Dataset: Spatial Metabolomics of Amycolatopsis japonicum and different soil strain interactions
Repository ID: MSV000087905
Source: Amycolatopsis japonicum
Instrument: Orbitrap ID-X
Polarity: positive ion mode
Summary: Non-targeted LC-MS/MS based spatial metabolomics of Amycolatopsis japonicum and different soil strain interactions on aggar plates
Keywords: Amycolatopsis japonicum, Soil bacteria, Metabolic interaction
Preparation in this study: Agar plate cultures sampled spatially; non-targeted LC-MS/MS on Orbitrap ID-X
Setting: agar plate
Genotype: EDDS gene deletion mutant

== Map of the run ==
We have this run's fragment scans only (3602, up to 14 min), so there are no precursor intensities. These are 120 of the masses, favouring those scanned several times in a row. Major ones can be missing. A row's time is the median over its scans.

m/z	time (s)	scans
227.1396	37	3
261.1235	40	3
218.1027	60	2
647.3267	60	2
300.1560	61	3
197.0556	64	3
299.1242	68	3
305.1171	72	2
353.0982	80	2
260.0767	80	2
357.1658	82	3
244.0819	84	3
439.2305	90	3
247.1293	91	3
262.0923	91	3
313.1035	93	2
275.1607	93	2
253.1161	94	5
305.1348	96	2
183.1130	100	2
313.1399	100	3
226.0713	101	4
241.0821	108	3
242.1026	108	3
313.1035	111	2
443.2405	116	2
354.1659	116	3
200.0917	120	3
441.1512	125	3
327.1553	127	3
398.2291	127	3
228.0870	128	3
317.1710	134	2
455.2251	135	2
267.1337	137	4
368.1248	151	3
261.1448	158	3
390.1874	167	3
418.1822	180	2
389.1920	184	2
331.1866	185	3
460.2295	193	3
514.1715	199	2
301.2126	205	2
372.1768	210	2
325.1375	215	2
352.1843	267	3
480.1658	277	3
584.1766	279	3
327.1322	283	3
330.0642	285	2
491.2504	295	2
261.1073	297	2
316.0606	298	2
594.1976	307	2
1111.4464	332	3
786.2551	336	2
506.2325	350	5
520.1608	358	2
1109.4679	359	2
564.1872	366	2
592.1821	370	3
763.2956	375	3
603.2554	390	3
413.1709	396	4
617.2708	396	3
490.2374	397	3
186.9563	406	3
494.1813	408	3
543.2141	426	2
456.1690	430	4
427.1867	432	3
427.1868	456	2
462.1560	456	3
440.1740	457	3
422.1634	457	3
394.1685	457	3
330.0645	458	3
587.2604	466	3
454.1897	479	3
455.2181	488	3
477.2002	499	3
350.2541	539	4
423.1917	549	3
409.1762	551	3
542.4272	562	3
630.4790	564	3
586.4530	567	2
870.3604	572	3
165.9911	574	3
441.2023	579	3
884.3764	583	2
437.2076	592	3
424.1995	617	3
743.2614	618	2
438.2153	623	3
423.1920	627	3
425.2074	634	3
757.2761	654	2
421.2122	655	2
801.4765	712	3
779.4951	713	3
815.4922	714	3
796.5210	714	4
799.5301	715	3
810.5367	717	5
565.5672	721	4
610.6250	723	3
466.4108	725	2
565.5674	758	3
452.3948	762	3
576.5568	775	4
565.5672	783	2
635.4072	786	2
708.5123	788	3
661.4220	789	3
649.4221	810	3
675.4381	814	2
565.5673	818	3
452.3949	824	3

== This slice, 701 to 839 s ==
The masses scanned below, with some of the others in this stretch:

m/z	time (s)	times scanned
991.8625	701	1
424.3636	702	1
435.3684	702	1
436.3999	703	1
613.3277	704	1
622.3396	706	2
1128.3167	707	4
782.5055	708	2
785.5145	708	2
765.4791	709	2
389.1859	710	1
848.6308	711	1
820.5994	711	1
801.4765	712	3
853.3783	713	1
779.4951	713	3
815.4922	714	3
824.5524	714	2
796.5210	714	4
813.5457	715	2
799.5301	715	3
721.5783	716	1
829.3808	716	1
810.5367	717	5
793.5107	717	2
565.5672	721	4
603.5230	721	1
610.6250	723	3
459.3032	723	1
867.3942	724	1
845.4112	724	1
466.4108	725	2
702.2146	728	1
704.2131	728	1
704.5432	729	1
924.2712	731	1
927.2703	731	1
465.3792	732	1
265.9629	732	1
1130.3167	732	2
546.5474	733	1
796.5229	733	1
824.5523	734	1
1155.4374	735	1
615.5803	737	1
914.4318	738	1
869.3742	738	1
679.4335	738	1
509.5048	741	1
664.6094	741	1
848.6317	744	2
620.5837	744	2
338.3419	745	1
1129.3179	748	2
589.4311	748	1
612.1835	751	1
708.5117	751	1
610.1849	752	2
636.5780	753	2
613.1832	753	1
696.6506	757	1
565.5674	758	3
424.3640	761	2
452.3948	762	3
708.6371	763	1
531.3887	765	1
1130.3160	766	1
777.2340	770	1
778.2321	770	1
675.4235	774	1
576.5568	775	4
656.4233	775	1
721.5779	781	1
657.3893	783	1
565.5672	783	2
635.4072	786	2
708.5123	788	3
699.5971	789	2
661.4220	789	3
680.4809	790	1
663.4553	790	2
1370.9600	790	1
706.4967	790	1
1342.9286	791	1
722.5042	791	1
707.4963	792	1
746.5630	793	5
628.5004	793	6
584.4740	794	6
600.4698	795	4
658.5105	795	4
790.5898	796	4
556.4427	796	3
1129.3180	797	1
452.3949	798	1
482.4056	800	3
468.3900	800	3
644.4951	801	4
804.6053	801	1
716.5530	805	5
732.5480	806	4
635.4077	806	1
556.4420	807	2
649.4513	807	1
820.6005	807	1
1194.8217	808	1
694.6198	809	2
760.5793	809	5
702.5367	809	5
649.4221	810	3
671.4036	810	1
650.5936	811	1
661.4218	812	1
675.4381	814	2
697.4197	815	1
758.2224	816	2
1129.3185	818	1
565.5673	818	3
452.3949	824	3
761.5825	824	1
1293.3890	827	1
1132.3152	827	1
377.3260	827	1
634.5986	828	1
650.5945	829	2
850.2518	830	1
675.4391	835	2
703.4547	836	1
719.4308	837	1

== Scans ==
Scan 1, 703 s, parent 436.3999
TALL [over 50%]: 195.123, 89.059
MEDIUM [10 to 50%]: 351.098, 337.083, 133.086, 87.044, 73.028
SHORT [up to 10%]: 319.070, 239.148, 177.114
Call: C24H54NO5+; most likely C24H50O5 as [M+NH4]+. No structure assigned.
Possible structures for C24H50O5 [M+NH4]+ (probability):
2-[2-[2-(2-hexadecoxyethoxy)ethoxy]ethoxy]ethanol, CCCCCCCCCCCCCCCCOCCOCCOCCOCCO (0.51)
something else (0.49)
Peak formulas, by exact mass:
73.028 C3H5O2+
87.044 C4H7O2+
195.123 C8H19O5+

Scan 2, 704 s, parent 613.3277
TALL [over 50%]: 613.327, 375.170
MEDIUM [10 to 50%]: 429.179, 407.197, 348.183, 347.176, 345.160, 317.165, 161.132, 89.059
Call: Low-mass fragments fit 161.132 C12H17+, 89.059 C4H9O2+. No formula scored well. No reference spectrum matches.

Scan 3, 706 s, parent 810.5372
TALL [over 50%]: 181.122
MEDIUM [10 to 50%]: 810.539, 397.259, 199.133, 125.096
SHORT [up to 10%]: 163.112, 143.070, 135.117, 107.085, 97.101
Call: Tentatively CCC1CC2CCC(O2)C(C)C(=O)OC(C(C)C)CC2CCC(O2)C(C)C(=O)OC(CC)CC2CCC(O2)C(C)C(=O)OC(C)CC2CCC(O2)C(C)C(=O)O1 or a related isomer (C44H72O12, [M+NH4]+).
Peak formulas, by exact mass:
97.101 C7H13+
107.085 C8H11+
125.096 C8H13O+
135.117 C10H15+
143.070 C7H11O3+
163.112 C11H15O+
181.122 C11H17O2+
199.133 C11H19O3+
397.259 C22H37O6+
810.539 C44H76NO12+ precursor

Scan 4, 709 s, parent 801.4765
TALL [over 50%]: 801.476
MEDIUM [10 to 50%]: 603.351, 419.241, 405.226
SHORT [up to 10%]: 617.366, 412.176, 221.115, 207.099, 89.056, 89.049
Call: Neutral formula C43H70O12 ([M+Na]+); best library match Trinactin, SMILES CCC1CC2CCC(O2)C(C)C(=O)OC(CC)CC2CCC(O2)C(C)C(=O)OC(CC)CC2CCC(O2)C(C)C(=O)OC(C)CC2CCC(O2)C(C)C(=O)O1.
Peak formulas, by exact mass:
207.099 C10H16NaO3+
221.115 C11H18NaO3+
405.226 C21H34NaO6+
419.241 C22H36NaO6+
801.476 C43H70NaO12+ precursor

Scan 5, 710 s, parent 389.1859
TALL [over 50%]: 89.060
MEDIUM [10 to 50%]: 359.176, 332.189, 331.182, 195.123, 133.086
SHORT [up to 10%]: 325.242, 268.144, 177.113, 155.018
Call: Precursor loses CH2O to 359.176. Low-mass fragments fit 133.086 C6H13O3+, 89.060 C4H9O2+. Formula candidates: C16H29N4O5S+, score 0.12. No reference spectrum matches.

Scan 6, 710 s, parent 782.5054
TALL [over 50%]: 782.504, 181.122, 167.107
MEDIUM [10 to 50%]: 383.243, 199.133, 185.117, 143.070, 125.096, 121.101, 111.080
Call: Dinactin, C42H68O12, [M+NH4]+, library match (level 2). SMILES CCC1CC2CCC(O2)C(C)C(=O)OC(C)CC2CCC(O2)C(C)C(=O)OC(CC)CC2CCC(O2)C(C)C(=O)OC(C)CC2CCC(O2)C(C)C(=O)O1.
Peak formulas, by exact mass:
111.080 C7H11O+
121.101 C9H13+
125.096 C8H13O+
143.070 C7H11O3+
167.107 C10H15O2+
181.122 C11H17O2+
185.117 C10H17O3+
199.133 C11H19O3+
383.243 C21H35O6+
782.504 C42H72NO12+ precursor

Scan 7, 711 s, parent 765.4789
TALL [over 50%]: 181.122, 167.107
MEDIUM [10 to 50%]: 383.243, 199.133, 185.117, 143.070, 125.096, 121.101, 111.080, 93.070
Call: Elutes with scan 6, and the two masses fit one molecule, C42H68O12, as [M+NH4]+ there and [M+H]+ here. So this ion is probably C42H69O12+.
Peak formulas, by exact mass:
93.070 C7H9+
111.080 C7H11O+
121.101 C9H13+
125.096 C8H13O+
143.070 C7H11O3+
167.107 C10H15O2+
181.122 C11H17O2+
185.117 C10H17O3+
199.133 C11H19O3+
383.243 C21H35O6+

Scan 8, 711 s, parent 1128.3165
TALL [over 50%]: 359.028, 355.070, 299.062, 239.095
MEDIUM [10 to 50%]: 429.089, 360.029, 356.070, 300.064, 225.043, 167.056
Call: Likely siloxane background ion.

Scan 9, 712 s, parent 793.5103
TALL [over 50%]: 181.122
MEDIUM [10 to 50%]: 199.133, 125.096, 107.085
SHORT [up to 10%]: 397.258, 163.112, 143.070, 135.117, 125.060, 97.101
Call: Elutes with scan 3, and together they fit one molecule, C44H72O12, as [M+NH4]+ there and [M+H]+ here. The ion is then C44H73O12+.
Peak formulas, by exact mass:
97.101 C7H13+
107.085 C8H11+
125.096 C8H13O+
135.117 C10H15+
143.070 C7H11O3+
163.112 C11H15O+
181.122 C11H17O2+
199.133 C11H19O3+
397.258 C22H37O6+

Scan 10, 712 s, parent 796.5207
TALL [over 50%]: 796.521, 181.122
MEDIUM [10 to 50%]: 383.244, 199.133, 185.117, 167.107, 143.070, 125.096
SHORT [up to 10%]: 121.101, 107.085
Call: Comes out with scan 4, and the two masses fit one molecule, C43H70O12, as [M+Na]+ there and [M+NH4]+ here. [M+NH4]+ of Trinactin (C43H70O12); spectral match. CCC1CC2CCC(O2)C(C)C(=O)OC(CC)CC2CCC(O2)C(C)C(=O)OC(CC)CC2CCC(O2)C(C)C(=O)OC(C)CC2CCC(O2)C(C)C(=O)O1.
Peak formulas, by exact mass:
107.085 C8H11+
121.101 C9H13+
125.096 C8H13O+
143.070 C7H11O3+
167.107 C10H15O2+
181.122 C11H17O2+
185.117 C10H17O3+
199.133 C11H19O3+
383.244 C21H35O6+
796.521 C43H74NO12+ precursor

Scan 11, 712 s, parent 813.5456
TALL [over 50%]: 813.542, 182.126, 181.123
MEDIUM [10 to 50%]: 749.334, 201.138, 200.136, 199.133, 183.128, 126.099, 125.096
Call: Low-mass fragments fit 125.096 C8H13O+. No formula scored well. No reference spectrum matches.

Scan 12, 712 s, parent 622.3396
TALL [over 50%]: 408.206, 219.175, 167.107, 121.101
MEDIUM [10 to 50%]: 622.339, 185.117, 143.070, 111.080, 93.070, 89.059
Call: Low-mass fragments fit 167.107 C10H15O2+, 143.070 C7H11O3+, 121.101 C9H13+, 111.080 C7H11O+, 93.070 C7H9+, 89.059 C4H9O2+. No formula scored well. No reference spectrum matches.

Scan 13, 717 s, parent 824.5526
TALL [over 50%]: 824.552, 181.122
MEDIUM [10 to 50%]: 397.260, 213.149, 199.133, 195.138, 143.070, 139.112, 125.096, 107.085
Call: Tentatively CCC1CC2CCC(O2)C(C)C(=O)OC(C)CC2CCC(O2)C(C)C(=O)OC(C(C)C)CC2CCC(O2)C(C)C(=O)OC(C(C)C)CC2CCC(O2)C(C)C(=O)O1 or a related isomer (C45H74O12, [M+NH4]+).
Possible structures for C45H74O12 [M+NH4]+ (probability):
CCC1CC2CCC(O2)C(C)C(=O)OC(C)CC2CCC(O2)C(C)C(=O)OC(C(C)C)CC2CCC(O2)C(C)C(=O)OC(C(C)C)CC2CCC(O2)C(C)C(=O)O1 (0.21)
CCC1CC2CCC(O2)C(C)C(=O)OC(C(C)C)CC2CCC(O2)C(C)C(=O)OC(C(C)C)CC2CCC(O2)C(C)C(=O)OC(C)CC2CCC(O2)C(C)C(=O)O1 (0.16)
CCC1CC2CCC(O2)C(C)C(=O)OC(CC)CC2CCC(O2)C(C)C(=O)OC(C(C)C)CC2CCC(O2)C(C)C(=O)OC(CC)CC2CCC(O2)C(C)C(=O)O1 (in silico) (0.06)
something else (0.57)
Peak formulas, by exact mass:
107.085 C8H11+
125.096 C8H13O+
139.112 C9H15O+
143.070 C7H11O3+
181.122 C11H17O2+
195.138 C12H19O2+
199.133 C11H19O3+
213.149 C12H21O3+
397.260 C25H35NO3+•
824.552 C45H78NO12+ precursor

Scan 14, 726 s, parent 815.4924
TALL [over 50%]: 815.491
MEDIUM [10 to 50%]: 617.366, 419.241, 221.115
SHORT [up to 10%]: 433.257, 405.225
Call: This mass peaks at the same time as that of scan 3, and together they fit one molecule, C44H72O12, as [M+NH4]+ there and [M+Na]+ here. So this ion is probably C44H72NaO12+.
Peak formulas, by exact mass:
221.115 C11H18NaO3+
405.225 C21H34NaO6+
419.241 C22H36NaO6+
815.491 C44H72NaO12+ precursor

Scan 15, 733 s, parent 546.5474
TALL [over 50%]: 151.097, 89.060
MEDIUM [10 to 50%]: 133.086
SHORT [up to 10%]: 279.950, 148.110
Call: Low-mass fragments fit 151.097 C6H15O4+, 133.086 C6H13O3+, 89.060 C4H9O2+. No formula scored well. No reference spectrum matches.

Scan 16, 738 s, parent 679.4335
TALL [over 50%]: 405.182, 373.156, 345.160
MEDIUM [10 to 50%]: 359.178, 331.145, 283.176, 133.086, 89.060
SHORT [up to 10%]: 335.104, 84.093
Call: Low-mass fragments fit 133.086 C6H13O3+, 89.060 C4H9O2+. No formula scored well. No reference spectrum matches.

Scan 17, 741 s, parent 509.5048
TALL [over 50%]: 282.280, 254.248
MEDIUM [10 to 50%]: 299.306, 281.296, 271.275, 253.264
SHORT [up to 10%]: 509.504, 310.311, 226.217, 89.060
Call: C32H65N2O2+; most likely C32H64N2O2 as [M+H]+. No structure assigned.
Possible structures for C32H64N2O2 [M+H]+ (probability):
N-[2-(tetradecanoylamino)ethyl]hexadecanamide, CCCCCCCCCCCCCCCC(=O)NCCNC(=O)CCCCCCCCCCCCC (0.50)
something else (0.50)
Peak formulas, by exact mass:
226.217 C14H28NO+
253.264 C16H33N2+
254.248 C16H32NO+
271.275 C16H35N2O+
281.296 C18H37N2+
282.280 C18H36NO+
299.306 C18H39N2O+
310.311 C20H40NO+
509.504 C32H65N2O2+ precursor

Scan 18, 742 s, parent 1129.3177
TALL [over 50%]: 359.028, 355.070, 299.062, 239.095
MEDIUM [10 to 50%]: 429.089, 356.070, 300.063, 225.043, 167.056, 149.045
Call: Likely siloxane background ion.

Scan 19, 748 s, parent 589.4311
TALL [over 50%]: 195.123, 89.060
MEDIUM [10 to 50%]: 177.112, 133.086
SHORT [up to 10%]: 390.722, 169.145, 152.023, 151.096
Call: Tentative composition C30H62NaO9+. This ion alone may not settle the call.
Peak formulas, by exact mass:
89.060 C4H9O2+
133.086 C6H13O3+
151.096 C6H15O4+
177.112 C8H17O4+
195.123 C8H19O5+

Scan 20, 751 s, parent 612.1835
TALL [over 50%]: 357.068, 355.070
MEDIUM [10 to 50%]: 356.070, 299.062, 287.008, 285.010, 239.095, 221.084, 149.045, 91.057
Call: Low-mass fragments fit 149.045 C5H9O5+. No formula scored well. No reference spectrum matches.

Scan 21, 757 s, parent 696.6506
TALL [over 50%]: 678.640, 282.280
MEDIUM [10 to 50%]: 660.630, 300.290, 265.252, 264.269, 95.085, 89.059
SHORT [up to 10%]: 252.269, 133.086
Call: C43H86NO5+; most likely C43H85NO5 as [M+H]+. No structure assigned.
Peak formulas, by exact mass:
95.085 C7H11+
252.269 C17H34N+
264.269 C18H34N+
265.252 C18H33O+
282.280 C18H36NO+
300.290 C18H38NO2+
660.630 C43H82NO3+ (loss of 2 H2O)
678.640 C43H84NO4+ (loss of H2O)

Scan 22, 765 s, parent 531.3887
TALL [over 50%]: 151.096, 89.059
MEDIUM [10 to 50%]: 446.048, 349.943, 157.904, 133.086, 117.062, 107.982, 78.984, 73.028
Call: C27H56NaO8+; most likely C27H56O8 as [M+Na]+. No structure assigned. This ion alone may not settle the call.
Peak formulas, by exact mass:
73.028 C3H5O2+
151.096 C6H15O4+

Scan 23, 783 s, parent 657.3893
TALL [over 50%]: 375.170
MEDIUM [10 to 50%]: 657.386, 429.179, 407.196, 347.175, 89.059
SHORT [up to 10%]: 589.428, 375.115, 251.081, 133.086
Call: Low-mass fragments fit 133.086 C6H13O3+, 89.059 C4H9O2+. No formula scored well. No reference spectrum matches.

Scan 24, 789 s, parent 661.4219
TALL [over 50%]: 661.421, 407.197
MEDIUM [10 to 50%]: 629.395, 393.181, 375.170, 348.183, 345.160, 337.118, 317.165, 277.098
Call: Precursor loses CH4O to 629.395. Formula candidates: C40H57N2O6+, score 0.30. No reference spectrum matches.

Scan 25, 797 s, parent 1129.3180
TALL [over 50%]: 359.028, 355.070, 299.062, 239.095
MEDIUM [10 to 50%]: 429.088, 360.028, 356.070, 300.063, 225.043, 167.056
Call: Likely siloxane background ion.

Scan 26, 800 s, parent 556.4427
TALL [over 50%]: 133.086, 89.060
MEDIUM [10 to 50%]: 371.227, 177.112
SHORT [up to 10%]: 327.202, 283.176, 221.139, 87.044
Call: Likely Octaethylene glycol monododecyl ether, CCCCCCCCCCCCOCCOCCOCCOCCOCCOCCOCCOCCO or a close isomer (C28H58O9, [M+NH4]+).
Peak formulas, by exact mass:
87.044 C4H7O2+
89.060 C4H9O2+
133.086 C6H13O3+
177.112 C8H17O4+
371.227 C16H35O9+

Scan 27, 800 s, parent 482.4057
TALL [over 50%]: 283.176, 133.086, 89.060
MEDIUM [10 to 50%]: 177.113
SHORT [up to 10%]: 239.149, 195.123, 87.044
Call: C25H56NO7+; most likely C25H52O7 as [M+NH4]+. No structure assigned.
Possible structures for C25H52O7 [M+NH4]+ (probability):
CCCCCCCCCCCCCOCCOCCOCCOCCOCCOCCO (0.27)
CCCCCCCCCCCC(C)OCCOCCOCCOCCOCCOCCO (in silico) (0.08)
something else (0.65)
Peak formulas, by exact mass:
195.123 C8H19O5+
239.149 C10H23O6+
283.176 C12H27O7+

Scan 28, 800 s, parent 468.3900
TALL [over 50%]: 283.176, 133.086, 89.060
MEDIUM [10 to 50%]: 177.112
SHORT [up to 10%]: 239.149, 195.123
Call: C24H54NO7+; most likely C24H50O7 as [M+NH4]+. No structure assigned.
Possible structures for C24H50O7 [M+NH4]+ (probability):
Hexaethylene glycol monododecyl ether, CCCCCCCCCCCCOCCOCCOCCOCCOCCOCCO (0.38)
CCCCCCCCCCC(C)OCCOCCOCCOCCOCCOCCO (in silico) (0.05)
something else (0.57)
Peak formulas, by exact mass:
195.123 C8H19O5+
239.149 C10H23O6+
283.176 C12H27O7+

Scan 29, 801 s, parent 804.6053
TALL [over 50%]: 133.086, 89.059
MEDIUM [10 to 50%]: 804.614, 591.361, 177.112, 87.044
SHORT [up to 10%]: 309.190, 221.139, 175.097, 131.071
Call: Tentative composition C40H86NO14+. Class: Organooxygen compounds.
Possible structures for C40H82O14 [M+NH4]+ (probability):
CCCCCCCCCCCCCCOCCOCCOCCOCCOCCOCCOCCOCCOCCOCCOCCOCCOCCO (0.42)
something else (0.58)
Peak formulas, by exact mass:
87.044 C4H7O2+
89.059 C4H9O2+
131.071 C6H11O3+
133.086 C6H13O3+
177.112 C8H17O4+
221.139 C10H21O5+

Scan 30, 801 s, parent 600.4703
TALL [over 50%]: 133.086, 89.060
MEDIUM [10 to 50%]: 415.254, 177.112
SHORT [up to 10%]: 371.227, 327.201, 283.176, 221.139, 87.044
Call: Likely Polidocanol, CCCCCCCCCCCCOCCOCCOCCOCCOCCOCCOCCOCCOCCO or a close isomer (C30H62O10, [M+NH4]+).
Peak formulas, by exact mass:
87.044 C4H7O2+
89.060 C4H9O2+
133.086 C6H13O3+
177.112 C8H17O4+
415.254 C18H39O10+

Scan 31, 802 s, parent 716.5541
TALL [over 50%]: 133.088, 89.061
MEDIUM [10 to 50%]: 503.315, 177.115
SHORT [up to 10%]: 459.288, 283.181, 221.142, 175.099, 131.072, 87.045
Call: Tentative composition C36H78NO12+. This scan alone may not settle the call.

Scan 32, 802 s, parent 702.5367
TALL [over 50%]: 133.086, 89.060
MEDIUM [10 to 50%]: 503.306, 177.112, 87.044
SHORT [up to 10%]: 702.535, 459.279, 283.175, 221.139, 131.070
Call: Tentative composition C35H76NO12+.
Possible structures for C35H72O12 [M+NH4]+ (probability):
CCCCCCCCCCCCCOCCOCCOCCOCCOCCOCCOCCOCCOCCOCCOCCO (0.41)
something else (0.59)
Peak formulas, by exact mass:
87.044 C4H7O2+
89.060 C4H9O2+
133.086 C6H13O3+
177.112 C8H17O4+
503.306 C22H47O12+
702.535 C35H76NO12+ precursor

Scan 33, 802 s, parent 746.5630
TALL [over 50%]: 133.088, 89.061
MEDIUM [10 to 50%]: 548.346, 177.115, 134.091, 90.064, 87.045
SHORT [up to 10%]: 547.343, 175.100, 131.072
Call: Tentative composition C37H80NO13+.

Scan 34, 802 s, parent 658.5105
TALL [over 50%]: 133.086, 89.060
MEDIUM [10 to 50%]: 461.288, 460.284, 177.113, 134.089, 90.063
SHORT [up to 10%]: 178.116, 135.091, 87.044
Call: C33H72NO11+; most likely C33H68O11 as [M+NH4]+. No structure assigned. Class: Organooxygen compounds.
Possible structures for C33H68O11 [M+NH4]+ (probability):
CCCCCCCCCCCC(C)OCCOCCOCCOCCOCCOCCOCCOCCOCCOCCO (0.21)
C13-Alcohol-10-ethoxylate, CCCCCCCCCCCCCOCCOCCOCCOCCOCCOCCOCCOCCOCCOCCO (0.17)
something else (0.62)
Peak formulas, by exact mass:
87.044 C4H7O2+
89.060 C4H9O2+
133.086 C6H13O3+
177.113 C8H17O4+

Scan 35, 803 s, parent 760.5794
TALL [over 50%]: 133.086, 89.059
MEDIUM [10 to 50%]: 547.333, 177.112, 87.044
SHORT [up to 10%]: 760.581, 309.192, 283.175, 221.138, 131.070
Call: C38H82NO13+; most likely C38H78O13 as [M+NH4]+. No structure assigned. Class: Organooxygen compounds.
Possible structures for C38H78O13 [M+NH4]+ (probability):
CCCCCCCCCCCCCCOCCOCCOCCOCCOCCOCCOCCOCCOCCOCCOCCOCCO (0.36)
CCCCCCCCCCCCC(C)OCCOCCOCCOCCOCCOCCOCCOCCOCCOCCOCCOCCO (in silico) (0.03)
something else (0.61)
Peak formulas, by exact mass:
87.044 C4H7O2+
89.059 C4H9O2+
131.070 C6H11O3+
133.086 C6H13O3+
177.112 C8H17O4+
221.138 C10H21O5+
547.333 C24H51O13+
760.581 C38H82NO13+ precursor

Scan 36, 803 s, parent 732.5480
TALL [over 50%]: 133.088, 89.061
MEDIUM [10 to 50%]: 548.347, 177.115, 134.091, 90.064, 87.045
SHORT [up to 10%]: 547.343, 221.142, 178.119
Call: Tentative composition C36H78NO13+.

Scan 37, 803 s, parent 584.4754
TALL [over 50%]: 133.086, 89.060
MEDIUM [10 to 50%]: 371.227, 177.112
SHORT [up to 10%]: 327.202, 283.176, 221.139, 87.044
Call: Tentatively CCCCCCCCCCCCCCOCCOCCOCCOCCOCCOCCOCCOCCO or a related isomer (C30H62O9, [M+NH4]+).
Peak formulas, by exact mass:
87.044 C4H7O2+
89.060 C4H9O2+
133.086 C6H13O3+
177.112 C8H17O4+
283.176 C12H27O7+
327.202 C14H31O8+
371.227 C16H35O9+

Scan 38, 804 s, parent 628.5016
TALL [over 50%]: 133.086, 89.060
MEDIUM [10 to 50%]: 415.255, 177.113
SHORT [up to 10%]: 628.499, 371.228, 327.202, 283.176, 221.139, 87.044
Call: Tentatively CCCCCCCCCCCCCCOCCOCCOCCOCCOCCOCCOCCOCCOCCO or a related isomer (C32H66O10, [M+NH4]+).
Peak formulas, by exact mass:
87.044 C4H7O2+
89.060 C4H9O2+
133.086 C6H13O3+
177.113 C8H17O4+
415.255 C18H39O10+
628.499 C32H70NO10+ precursor

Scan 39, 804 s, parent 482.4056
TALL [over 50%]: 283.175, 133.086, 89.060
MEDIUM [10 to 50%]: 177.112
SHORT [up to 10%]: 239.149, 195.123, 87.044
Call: C25H56NO7+; most likely C25H52O7 as [M+NH4]+. No structure assigned.
Possible structures for C25H52O7 [M+NH4]+ (probability):
CCCCCCCCCCCCCOCCOCCOCCOCCOCCOCCO (0.27)
CCCCCCCCCCCC(C)OCCOCCOCCOCCOCCOCCO (in silico) (0.08)
something else (0.65)
Peak formulas, by exact mass:
195.123 C8H19O5+
239.149 C10H23O6+
283.175 C12H27O7+

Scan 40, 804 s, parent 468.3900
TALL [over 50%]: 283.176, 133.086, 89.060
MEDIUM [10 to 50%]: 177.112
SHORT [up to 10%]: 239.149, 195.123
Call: C24H54NO7+; most likely C24H50O7 as [M+NH4]+. No structure assigned.
Possible structures for C24H50O7 [M+NH4]+ (probability):
Hexaethylene glycol monododecyl ether, CCCCCCCCCCCCOCCOCCOCCOCCOCCOCCO (0.38)
CCCCCCCCCCC(C)OCCOCCOCCOCCOCCOCCO (in silico) (0.05)
something else (0.57)
Peak formulas, by exact mass:
195.123 C8H19O5+
239.149 C10H23O6+
283.176 C12H27O7+

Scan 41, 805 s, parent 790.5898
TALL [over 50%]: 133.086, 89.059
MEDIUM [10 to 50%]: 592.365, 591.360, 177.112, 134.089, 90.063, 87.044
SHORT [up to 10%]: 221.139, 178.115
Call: Tentative composition C39H84NO14+.
Possible structures for C39H80O14 [M+NH4]+ (probability):
CCCCCCCCCCCCCOCCOCCOCCOCCOCCOCCOCCOCCOCCOCCOCCOCCOCCO (0.47)
something else (0.53)
Peak formulas, by exact mass:
87.044 C4H7O2+
89.059 C4H9O2+
133.086 C6H13O3+
177.112 C8H17O4+
221.139 C10H21O5+
591.360 C26H55O14+

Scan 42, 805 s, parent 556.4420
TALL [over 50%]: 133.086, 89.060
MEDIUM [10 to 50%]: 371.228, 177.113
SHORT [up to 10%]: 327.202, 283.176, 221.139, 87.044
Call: Likely Octaethylene glycol monododecyl ether, CCCCCCCCCCCCOCCOCCOCCOCCOCCOCCOCCOCCO or a close isomer (C28H58O9, [M+NH4]+).
Peak formulas, by exact mass:
87.044 C4H7O2+
89.060 C4H9O2+
133.086 C6H13O3+
177.113 C8H17O4+
327.202 C14H31O8+
371.228 C16H35O9+

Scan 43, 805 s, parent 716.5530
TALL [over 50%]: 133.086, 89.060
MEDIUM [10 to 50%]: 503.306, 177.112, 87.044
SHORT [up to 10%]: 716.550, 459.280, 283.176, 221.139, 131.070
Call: C36H78NO12+; most likely C36H74O12 as [M+NH4]+. No structure assigned. Class: Organooxygen compounds.
Possible structures for C36H74O12 [M+NH4]+ (probability):
CCCCCCCCCCCCCCOCCOCCOCCOCCOCCOCCOCCOCCOCCOCCOCCO (0.46)
something else (0.54)
Peak formulas, by exact mass:
87.044 C4H7O2+
89.060 C4H9O2+
133.086 C6H13O3+
177.112 C8H17O4+
221.139 C10H21O5+
503.306 C22H47O12+
716.550 C36H78NO12+ precursor

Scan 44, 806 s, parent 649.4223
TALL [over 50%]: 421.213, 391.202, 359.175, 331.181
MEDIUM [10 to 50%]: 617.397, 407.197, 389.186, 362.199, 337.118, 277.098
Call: Precursor loses CH4O to 617.397. Formula candidates: C39H57N2O6+, score 0.27. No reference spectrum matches.

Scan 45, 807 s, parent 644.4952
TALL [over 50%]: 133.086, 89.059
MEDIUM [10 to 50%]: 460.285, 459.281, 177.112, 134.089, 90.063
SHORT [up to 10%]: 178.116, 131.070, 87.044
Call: C32H70NO11+; most likely C32H66O11 as [M+NH4]+. No structure assigned.
Possible structures for C32H66O11 [M+NH4]+ (probability):
CCCCCCCCCCCCOCCOCCOCCOCCOCCOCCOCCOCCOCCOCCO (0.37)
CC(C)CC(C)CC(CC(C)C)OCCOCCOCCOCCOCCOCCOCCOCCOCCOCCO (0.06)
CCCCCCCCCCC(C)OCCOCCOCCOCCOCCOCCOCCOCCOCCOCCO (in silico) (0.04)
something else (0.53)
Peak formulas, by exact mass:
87.044 C4H7O2+
89.059 C4H9O2+
133.086 C6H13O3+
177.112 C8H17O4+
459.281 C20H43O11+

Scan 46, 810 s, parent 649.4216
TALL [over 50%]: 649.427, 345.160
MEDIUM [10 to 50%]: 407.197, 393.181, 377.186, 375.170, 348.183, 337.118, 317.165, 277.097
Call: Formula candidates: C39H57N2O6+, score 0.40. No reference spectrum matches.

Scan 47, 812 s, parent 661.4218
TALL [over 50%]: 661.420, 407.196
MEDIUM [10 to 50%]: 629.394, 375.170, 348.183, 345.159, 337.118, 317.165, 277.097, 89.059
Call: Precursor loses CH4O to 629.394. Low-mass fragments fit 89.059 C4H9O2+. No formula scored well. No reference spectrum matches.

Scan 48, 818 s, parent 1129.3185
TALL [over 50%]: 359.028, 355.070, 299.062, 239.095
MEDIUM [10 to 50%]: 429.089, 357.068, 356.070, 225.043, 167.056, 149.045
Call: Likely siloxane background ion.

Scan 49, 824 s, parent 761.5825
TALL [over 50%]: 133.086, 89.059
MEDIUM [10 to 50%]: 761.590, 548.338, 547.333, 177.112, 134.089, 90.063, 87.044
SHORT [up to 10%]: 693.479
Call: C38H82NO13+; most likely C38H78O13 as [M+NH4]+. No structure assigned. Class: Organooxygen compounds. What was isolated is the M+1 isotope of that ion.

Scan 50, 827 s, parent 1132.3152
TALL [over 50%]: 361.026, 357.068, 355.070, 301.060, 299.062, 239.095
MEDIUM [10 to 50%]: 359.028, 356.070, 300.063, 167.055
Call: Likely siloxane background ion.

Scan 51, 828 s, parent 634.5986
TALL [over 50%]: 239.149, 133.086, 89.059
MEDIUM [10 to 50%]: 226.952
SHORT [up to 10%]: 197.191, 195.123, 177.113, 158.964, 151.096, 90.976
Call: Low-mass fragments fit 151.096 C6H15O4+, 133.086 C6H13O3+, 89.059 C4H9O2+. No formula scored well. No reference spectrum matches.

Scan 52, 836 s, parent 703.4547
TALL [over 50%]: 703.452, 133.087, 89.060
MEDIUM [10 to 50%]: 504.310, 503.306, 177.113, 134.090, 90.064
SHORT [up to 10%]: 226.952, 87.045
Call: Low-mass fragments fit 89.060 C4H9O2+, 87.045 C4H7O2+. No formula scored well. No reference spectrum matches.

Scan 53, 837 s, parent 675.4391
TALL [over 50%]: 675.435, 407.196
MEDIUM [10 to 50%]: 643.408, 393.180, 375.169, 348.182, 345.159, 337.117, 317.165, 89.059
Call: Low-mass fragments fit 89.059 C4H9O2+. No formula scored well. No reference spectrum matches.

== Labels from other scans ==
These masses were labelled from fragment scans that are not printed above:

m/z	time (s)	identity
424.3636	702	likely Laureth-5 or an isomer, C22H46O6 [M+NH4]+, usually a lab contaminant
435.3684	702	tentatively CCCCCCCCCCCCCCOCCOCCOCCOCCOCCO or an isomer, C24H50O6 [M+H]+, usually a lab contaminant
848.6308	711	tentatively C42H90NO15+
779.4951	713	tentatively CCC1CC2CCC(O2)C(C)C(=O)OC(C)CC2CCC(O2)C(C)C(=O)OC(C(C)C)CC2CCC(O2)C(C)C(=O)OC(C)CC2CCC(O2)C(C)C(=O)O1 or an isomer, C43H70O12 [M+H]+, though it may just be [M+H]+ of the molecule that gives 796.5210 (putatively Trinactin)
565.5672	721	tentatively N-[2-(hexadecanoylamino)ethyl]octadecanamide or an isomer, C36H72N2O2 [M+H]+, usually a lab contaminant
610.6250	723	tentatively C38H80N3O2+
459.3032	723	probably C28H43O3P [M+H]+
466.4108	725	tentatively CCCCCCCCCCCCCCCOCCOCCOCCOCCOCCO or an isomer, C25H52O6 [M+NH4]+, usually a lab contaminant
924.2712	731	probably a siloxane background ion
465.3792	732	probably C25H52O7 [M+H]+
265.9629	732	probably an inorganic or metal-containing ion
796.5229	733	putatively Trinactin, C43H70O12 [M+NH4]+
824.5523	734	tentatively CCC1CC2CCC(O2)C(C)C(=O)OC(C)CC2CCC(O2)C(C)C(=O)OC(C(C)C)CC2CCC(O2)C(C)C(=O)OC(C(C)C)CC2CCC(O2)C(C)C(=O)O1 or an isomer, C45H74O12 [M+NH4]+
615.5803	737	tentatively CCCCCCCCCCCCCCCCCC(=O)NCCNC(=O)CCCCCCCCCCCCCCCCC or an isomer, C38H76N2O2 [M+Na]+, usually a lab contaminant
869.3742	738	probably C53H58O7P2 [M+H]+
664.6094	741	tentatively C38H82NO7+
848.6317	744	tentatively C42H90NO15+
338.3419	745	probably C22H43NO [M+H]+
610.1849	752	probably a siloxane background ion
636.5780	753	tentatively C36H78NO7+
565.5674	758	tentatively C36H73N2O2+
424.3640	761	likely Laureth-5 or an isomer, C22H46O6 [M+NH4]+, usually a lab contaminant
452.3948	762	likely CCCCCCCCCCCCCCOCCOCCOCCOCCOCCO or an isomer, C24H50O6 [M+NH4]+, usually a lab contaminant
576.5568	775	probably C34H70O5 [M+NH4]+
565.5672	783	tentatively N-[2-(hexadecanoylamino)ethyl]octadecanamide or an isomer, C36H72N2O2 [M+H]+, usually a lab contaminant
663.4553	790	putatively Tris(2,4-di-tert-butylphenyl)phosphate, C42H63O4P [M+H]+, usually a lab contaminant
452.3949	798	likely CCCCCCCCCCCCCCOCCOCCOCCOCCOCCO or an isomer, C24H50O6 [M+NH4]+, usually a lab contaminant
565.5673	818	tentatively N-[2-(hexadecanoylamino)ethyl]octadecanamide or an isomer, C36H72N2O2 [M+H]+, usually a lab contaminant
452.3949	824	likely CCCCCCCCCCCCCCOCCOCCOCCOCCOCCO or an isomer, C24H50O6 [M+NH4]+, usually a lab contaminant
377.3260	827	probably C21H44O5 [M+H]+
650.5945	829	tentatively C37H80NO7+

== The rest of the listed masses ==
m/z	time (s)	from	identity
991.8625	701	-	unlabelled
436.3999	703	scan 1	probably C24H50O5 [M+NH4]+
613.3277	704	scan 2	unlabelled
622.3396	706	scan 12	unlabelled
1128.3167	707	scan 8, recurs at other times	probably a siloxane background ion (perhaps background, or a peak's tail)
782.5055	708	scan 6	putatively Dinactin, C42H68O12 [M+NH4]+
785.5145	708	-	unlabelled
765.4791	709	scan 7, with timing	probably [M+H]+ of the molecule that gives 782.5055 (putatively Dinactin)
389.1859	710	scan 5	unlabelled
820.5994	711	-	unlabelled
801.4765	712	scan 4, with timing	probably [M+Na]+ of the molecule that gives 796.5210 (putatively Trinactin)
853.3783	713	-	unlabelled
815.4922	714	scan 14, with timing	probably [M+Na]+ of the molecule that gives 810.5367 (C44H72O12)
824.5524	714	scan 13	tentatively CCC1CC2CCC(O2)C(C)C(=O)OC(C)CC2CCC(O2)C(C)C(=O)OC(C(C)C)CC2CCC(O2)C(C)C(=O)OC(C(C)C)CC2CCC(O2)C(C)C(=O)O1 or an isomer, C45H74O12 [M+NH4]+
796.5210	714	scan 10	putatively Trinactin, C43H70O12 [M+NH4]+
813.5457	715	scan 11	unlabelled
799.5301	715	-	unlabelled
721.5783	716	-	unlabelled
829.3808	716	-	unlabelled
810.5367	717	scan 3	tentatively CCC1CC2CCC(O2)C(C)C(=O)OC(C(C)C)CC2CCC(O2)C(C)C(=O)OC(CC)CC2CCC(O2)C(C)C(=O)OC(C)CC2CCC(O2)C(C)C(=O)O1 or an isomer, C44H72O12 [M+NH4]+
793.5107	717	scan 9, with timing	probably [M+H]+ of the molecule that gives 810.5367 (C44H72O12)
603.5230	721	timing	probably [M+K]+ of the molecule that gives 565.5672 (tentatively N-[2-(hexadecanoylamino)ethyl]octadecanamide or an isomer), usually a lab contaminant
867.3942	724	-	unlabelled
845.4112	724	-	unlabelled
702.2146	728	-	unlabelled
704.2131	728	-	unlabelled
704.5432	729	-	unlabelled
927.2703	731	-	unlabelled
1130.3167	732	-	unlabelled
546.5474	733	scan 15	unlabelled
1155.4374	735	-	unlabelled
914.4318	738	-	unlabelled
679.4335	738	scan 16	unlabelled
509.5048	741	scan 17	probably C32H64N2O2 [M+H]+
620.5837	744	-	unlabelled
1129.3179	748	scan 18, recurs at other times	probably a siloxane background ion (perhaps background, or a peak's tail)
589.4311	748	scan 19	tentatively C30H62NaO9+
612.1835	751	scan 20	unlabelled
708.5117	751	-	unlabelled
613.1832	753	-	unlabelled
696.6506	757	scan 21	probably C43H85NO5 [M+H]+
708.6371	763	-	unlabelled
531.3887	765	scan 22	probably C27H56O8 [M+Na]+
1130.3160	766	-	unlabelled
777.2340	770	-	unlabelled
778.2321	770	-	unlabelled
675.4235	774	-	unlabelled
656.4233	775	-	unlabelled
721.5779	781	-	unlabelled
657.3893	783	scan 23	unlabelled
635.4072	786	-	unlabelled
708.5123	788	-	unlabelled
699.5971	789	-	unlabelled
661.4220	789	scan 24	unlabelled
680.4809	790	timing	probably [M+NH4]+ of the molecule that gives 663.4553 (putatively Tris(2,4-di-tert-butylphenyl)phosphate), usually a lab contaminant
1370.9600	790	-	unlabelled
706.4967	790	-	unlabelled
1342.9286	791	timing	probably [2M+NH4]+ of the molecule that gives 663.4553 (putatively Tris(2,4-di-tert-butylphenyl)phosphate), usually a lab contaminant
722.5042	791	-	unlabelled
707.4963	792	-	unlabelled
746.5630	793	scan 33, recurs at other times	tentatively C37H80NO13+ (perhaps background, or a peak's tail)
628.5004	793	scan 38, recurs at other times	tentatively CCCCCCCCCCCCCCOCCOCCOCCOCCOCCOCCOCCOCCOCCO or an isomer, C32H66O10 [M+NH4]+, usually a lab contaminant (perhaps background, or a peak's tail)
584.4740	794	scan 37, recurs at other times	tentatively CCCCCCCCCCCCCCOCCOCCOCCOCCOCCOCCOCCOCCO or an isomer, C30H62O9 [M+NH4]+, usually a lab contaminant (perhaps background, or a peak's tail)
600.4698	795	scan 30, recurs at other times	likely Polidocanol or an isomer, C30H62O10 [M+NH4]+, usually a lab contaminant (perhaps background, or a peak's tail)
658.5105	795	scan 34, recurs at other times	probably C33H68O11 [M+NH4]+ (perhaps background, or a peak's tail)
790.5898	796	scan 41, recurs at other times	tentatively C39H84NO14+ (perhaps background, or a peak's tail)
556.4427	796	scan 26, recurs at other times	likely Octaethylene glycol monododecyl ether or an isomer, C28H58O9 [M+NH4]+, usually a lab contaminant (perhaps background, or a peak's tail)
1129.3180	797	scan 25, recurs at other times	probably a siloxane background ion (perhaps background, or a peak's tail)
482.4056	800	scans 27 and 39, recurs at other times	probably C25H52O7 [M+NH4]+ (perhaps background, or a peak's tail)
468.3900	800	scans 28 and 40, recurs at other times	probably C24H50O7 [M+NH4]+ (perhaps background, or a peak's tail)
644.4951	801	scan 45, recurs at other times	probably C32H66O11 [M+NH4]+ (perhaps background, or a peak's tail)
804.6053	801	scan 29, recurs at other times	tentatively C40H86NO14+ (perhaps background, or a peak's tail)
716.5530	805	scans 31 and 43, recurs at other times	probably C36H74O12 [M+NH4]+ (perhaps background, or a peak's tail)
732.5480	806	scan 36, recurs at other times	tentatively C36H78NO13+ (perhaps background, or a peak's tail)
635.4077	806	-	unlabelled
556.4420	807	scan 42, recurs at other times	likely Octaethylene glycol monododecyl ether or an isomer, C28H58O9 [M+NH4]+, usually a lab contaminant (perhaps background, or a peak's tail)
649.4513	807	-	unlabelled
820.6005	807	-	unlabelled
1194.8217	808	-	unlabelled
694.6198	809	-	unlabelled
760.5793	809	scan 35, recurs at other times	probably C38H78O13 [M+NH4]+ (perhaps background, or a peak's tail)
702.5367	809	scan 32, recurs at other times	tentatively C35H76NO12+ (perhaps background, or a peak's tail)
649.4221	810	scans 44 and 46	unlabelled
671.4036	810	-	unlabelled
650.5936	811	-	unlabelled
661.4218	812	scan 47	unlabelled
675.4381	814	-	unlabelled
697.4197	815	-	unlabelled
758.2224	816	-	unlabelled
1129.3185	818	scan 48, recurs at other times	probably a siloxane background ion (perhaps background, or a peak's tail)
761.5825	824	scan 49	perhaps an isotope peak of C38H82NO13+
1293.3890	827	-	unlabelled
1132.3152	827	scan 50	probably a siloxane background ion
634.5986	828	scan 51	unlabelled
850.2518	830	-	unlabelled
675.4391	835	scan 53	unlabelled
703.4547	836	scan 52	unlabelled
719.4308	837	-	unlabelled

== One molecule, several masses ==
- At 708 s, 2 masses probably come from one molecule, putatively Dinactin (C42H68O12): 782.5055 [M+NH4]+ and 765.4791 [M+H]+.
- At 714 s, 2 masses probably come from one molecule, putatively Trinactin (C43H70O12): 796.5210 [M+NH4]+ and 801.4765 [M+Na]+.
- At 717 s, 3 masses probably come from one molecule, tentatively CCC1CC2CCC(O2)C(C)C(=O)OC(C(C)C)CC2CCC(O2)C(C)C(=O)OC(CC)CC2CCC(O2)C(C)C(=O)OC(C)CC2CCC(O2)C(C)C(=O)O1 or an isomer (C44H72O12): 810.5367 [M+NH4]+, 793.5107 [M+H]+ and 815.4922 [M+Na]+.
- At 721 s, 2 masses probably come from one molecule, tentatively N-[2-(hexadecanoylamino)ethyl]octadecanamide or an isomer (C36H72N2O2), usually a lab contaminant: 565.5672 [M+H]+ and 603.5230 [M+K]+.
- At 790 s, 3 masses probably come from one molecule, putatively Tris(2,4-di-tert-butylphenyl)phosphate (C42H63O4P), usually a lab contaminant: 663.4553 [M+H]+, 680.4809 [M+NH4]+ and 1342.9286 [2M+NH4]+.